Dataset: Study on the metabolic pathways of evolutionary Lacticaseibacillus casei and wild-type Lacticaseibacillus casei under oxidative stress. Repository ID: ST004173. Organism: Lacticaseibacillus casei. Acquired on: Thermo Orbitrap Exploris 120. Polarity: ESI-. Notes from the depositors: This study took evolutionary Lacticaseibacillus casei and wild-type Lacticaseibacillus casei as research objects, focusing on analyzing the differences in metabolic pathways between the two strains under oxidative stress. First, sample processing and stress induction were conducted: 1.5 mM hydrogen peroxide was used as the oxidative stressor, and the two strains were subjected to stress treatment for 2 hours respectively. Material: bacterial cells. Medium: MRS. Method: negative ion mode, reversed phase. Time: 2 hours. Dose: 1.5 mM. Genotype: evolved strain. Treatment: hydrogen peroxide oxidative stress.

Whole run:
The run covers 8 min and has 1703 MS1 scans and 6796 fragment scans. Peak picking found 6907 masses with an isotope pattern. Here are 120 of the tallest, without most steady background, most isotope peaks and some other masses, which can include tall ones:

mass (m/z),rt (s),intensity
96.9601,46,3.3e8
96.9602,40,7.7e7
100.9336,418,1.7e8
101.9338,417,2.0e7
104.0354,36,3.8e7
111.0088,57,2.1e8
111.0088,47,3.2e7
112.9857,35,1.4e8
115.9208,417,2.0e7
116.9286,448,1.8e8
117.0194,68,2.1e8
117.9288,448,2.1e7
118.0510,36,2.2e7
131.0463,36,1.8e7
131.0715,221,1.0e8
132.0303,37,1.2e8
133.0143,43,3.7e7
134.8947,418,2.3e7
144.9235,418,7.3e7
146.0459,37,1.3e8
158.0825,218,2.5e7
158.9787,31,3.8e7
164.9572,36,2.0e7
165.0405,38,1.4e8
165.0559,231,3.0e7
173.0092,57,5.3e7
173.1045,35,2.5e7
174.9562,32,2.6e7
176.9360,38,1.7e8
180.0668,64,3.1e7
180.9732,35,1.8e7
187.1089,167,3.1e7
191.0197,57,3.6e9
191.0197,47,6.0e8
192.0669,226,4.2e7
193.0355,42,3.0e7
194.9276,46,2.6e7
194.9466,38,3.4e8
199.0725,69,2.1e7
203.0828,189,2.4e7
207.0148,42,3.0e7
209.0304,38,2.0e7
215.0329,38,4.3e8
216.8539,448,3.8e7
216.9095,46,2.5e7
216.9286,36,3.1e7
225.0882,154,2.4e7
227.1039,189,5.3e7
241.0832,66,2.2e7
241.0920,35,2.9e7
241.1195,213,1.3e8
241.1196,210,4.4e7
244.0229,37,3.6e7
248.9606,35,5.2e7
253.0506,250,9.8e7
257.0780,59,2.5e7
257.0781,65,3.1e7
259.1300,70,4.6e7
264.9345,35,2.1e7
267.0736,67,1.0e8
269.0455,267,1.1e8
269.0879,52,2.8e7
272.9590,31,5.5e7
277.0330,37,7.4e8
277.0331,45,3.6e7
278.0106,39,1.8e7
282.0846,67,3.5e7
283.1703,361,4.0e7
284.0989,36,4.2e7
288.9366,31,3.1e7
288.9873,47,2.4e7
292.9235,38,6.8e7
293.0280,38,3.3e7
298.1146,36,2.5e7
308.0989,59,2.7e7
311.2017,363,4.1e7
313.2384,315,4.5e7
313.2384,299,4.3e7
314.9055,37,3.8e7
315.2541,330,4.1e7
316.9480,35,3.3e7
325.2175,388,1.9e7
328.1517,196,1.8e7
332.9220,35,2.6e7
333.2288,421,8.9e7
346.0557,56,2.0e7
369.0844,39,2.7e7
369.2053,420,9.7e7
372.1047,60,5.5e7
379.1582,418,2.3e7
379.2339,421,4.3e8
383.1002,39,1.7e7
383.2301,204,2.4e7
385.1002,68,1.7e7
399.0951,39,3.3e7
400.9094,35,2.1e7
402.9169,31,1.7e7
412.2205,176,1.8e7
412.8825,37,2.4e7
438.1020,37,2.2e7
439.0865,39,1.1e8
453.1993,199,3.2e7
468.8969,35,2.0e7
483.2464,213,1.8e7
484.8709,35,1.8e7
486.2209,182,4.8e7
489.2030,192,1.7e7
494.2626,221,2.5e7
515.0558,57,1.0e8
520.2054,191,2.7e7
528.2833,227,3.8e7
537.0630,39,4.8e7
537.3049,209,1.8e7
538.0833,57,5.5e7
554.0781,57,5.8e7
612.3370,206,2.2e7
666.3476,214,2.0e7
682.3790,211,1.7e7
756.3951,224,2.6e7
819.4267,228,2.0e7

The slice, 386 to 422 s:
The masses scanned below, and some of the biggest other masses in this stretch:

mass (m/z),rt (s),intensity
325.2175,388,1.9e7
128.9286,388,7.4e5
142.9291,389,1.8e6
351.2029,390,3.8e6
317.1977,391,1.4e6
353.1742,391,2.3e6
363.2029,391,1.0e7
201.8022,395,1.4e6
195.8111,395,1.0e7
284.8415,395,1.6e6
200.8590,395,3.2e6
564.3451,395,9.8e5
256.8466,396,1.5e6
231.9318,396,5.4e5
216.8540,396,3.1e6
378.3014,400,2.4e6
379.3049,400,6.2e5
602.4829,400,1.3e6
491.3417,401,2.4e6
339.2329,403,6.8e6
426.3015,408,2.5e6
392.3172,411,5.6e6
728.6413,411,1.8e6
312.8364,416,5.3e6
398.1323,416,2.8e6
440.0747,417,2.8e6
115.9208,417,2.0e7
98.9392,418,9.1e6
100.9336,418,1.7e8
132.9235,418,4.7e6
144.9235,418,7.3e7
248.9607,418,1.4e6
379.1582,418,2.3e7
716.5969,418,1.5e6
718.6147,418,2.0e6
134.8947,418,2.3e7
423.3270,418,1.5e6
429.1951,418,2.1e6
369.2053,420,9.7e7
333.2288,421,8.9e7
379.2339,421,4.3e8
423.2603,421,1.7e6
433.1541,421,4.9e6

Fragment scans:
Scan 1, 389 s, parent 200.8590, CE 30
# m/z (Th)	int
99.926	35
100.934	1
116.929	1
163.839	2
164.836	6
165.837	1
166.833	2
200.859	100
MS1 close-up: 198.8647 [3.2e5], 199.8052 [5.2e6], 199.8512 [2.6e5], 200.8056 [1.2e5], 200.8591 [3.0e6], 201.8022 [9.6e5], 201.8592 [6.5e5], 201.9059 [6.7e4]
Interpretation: Reads as inorganic or metal-containing ion. Confidence 0.80.

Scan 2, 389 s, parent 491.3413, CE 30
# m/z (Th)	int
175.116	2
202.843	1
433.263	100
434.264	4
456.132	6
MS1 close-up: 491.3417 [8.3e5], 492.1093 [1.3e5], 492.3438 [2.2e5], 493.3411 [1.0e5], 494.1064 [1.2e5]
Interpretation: Tentative formulas, best first: C26H51O6S- 0.21.

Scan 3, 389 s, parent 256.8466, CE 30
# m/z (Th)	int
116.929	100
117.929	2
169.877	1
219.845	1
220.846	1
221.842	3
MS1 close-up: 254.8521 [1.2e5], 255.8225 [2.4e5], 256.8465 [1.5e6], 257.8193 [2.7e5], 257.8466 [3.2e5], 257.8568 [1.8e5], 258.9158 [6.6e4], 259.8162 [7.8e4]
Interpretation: Reads as inorganic or metal-containing ion. Confidence 0.80.

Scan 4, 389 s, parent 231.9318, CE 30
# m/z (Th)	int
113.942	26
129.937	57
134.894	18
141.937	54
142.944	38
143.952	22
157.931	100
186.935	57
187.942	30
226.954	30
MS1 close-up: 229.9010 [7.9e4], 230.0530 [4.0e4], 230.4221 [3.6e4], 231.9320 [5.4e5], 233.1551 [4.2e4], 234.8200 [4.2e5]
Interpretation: Reads as inorganic or metal-containing ion. Confidence 0.80.

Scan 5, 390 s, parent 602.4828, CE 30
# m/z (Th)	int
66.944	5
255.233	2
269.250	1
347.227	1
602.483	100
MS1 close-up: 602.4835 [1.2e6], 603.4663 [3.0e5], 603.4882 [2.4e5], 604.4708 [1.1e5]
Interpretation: Tentative composition C34H68NO5S-.

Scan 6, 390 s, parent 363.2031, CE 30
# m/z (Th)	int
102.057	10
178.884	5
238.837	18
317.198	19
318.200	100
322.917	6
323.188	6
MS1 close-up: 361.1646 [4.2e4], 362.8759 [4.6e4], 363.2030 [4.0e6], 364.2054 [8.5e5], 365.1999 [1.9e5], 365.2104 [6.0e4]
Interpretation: Neutral losses: CH2O2 to 317.198. Fragments with one fitting formula: 102.057 C4H8NO2-.

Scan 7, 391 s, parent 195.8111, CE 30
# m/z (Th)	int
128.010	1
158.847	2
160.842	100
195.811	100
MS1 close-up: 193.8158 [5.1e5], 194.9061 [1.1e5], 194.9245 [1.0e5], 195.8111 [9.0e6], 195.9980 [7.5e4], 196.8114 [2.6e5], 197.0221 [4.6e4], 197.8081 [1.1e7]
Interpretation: Reads as inorganic or metal-containing ion. A better scan would help confirm this. Confidence 0.77.

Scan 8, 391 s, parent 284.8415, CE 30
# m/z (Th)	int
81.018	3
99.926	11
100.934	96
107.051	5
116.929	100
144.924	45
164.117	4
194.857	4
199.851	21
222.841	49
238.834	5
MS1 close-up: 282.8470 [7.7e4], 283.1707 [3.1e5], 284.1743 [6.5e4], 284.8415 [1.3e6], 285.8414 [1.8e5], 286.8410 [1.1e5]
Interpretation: Reads as inorganic or metal-containing ion. Confidence 0.80.

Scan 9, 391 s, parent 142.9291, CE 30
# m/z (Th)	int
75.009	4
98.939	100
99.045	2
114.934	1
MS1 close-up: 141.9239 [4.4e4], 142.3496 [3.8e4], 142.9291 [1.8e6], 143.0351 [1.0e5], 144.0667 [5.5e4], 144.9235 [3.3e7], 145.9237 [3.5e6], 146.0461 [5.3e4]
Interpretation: Reads as inorganic or metal-containing ion. Confidence 0.80.

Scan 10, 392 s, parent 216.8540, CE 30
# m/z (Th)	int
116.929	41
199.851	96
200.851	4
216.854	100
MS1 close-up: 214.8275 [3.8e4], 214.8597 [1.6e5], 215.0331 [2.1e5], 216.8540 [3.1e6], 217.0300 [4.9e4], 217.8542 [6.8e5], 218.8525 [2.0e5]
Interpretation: Reads as inorganic or metal-containing ion. Confidence 0.80.

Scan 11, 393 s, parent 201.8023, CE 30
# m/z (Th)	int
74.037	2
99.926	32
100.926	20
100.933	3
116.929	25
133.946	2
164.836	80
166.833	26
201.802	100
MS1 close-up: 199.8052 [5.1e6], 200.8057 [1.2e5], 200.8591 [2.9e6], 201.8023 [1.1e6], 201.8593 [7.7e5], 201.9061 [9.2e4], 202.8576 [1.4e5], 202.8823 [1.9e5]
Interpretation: Reads as inorganic or metal-containing ion. Confidence 0.80.

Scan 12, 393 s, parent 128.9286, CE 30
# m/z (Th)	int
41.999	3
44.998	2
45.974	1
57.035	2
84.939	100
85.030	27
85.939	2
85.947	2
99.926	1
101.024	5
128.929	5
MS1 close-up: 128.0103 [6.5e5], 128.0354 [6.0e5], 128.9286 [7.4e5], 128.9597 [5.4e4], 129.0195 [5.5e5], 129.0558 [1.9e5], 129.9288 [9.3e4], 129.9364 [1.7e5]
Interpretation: Reads as inorganic or metal-containing ion. Confidence 0.80. The spectrum may be mixed.

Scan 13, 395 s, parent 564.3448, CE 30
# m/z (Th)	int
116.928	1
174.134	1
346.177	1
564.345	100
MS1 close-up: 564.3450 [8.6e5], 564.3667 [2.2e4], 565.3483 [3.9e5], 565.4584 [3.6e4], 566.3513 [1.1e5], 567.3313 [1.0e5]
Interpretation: Tentative composition C33H46N3O5-.

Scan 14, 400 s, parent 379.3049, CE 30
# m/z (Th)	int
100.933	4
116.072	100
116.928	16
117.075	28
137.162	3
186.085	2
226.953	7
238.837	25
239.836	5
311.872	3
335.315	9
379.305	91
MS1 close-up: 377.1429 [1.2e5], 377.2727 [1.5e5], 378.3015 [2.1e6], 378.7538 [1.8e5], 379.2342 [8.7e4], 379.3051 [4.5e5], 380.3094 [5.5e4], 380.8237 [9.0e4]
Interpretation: Tentative composition C23H40NO3-. What was isolated is the M+1 isotope of that ion. Confidence 0.80.

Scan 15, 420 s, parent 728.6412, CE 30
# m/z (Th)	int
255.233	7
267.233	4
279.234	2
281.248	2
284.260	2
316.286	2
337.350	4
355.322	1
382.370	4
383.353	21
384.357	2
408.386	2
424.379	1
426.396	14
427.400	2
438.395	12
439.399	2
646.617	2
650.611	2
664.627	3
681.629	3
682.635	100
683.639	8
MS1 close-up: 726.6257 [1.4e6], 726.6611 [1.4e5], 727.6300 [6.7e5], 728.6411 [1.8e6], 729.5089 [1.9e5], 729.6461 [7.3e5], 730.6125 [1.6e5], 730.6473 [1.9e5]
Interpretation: Composition C43H86NO7-; not identified further. Confidence 0.98.
Peak assignments:
  682.635 C42H84NO5- (loss of CH2O2)
  438.395 C27H52NO3-
  426.396 C26H52NO3-
  383.353 C24H47O3-
  382.370 C24H48NO2-
  255.233 C16H31O2-

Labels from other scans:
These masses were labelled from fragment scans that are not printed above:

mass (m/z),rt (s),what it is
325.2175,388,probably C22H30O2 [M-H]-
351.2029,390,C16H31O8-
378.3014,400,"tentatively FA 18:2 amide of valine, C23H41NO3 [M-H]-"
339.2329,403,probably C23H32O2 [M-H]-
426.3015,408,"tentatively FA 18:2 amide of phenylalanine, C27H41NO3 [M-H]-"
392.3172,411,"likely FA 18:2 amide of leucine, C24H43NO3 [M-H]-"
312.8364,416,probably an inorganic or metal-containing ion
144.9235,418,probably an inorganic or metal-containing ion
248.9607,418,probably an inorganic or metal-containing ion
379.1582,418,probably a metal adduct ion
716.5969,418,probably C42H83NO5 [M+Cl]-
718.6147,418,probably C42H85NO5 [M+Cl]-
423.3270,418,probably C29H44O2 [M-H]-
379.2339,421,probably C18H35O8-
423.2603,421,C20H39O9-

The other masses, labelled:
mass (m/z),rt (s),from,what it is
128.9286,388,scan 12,probably an inorganic or metal-containing ion
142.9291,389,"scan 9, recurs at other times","probably an inorganic or metal-containing ion (perhaps background, or a peak's tail)"
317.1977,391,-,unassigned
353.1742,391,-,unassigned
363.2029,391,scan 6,unassigned
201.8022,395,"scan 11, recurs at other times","probably an inorganic or metal-containing ion (perhaps background, or a peak's tail)"
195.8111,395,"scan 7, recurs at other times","probably an inorganic or metal-containing ion (perhaps background, or a peak's tail)"
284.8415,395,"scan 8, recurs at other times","probably an inorganic or metal-containing ion (perhaps background, or a peak's tail)"
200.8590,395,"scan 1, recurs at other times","probably an inorganic or metal-containing ion (perhaps background, or a peak's tail)"
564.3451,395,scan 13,tentatively C33H46N3O5-
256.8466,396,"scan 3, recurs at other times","probably an inorganic or metal-containing ion (perhaps background, or a peak's tail)"
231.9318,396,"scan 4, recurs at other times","probably an inorganic or metal-containing ion (perhaps background, or a peak's tail)"
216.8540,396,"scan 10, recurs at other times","probably an inorganic or metal-containing ion (perhaps background, or a peak's tail)"
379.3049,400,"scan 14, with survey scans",probably an isotope peak of 378.3014
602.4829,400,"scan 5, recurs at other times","tentatively C34H68NO5S- (perhaps background, or a peak's tail)"
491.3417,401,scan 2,unassigned
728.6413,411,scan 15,C43H86NO7-
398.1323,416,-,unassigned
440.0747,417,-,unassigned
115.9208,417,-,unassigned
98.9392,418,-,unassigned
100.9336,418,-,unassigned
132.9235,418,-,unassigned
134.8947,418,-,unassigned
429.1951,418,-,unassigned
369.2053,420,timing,probably [M+Cl]- of the molecule that gives 379.2339 (C17H34O6)
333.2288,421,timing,probably [M-H]- of the molecule that gives 379.2339 (C17H34O6)
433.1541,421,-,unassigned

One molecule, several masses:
- At 421 s, 3 masses probably come from one molecule, C17H34O6: 379.2339 [M+HCOO]-, 333.2288 [M-H]- and 369.2053 [M+Cl]-.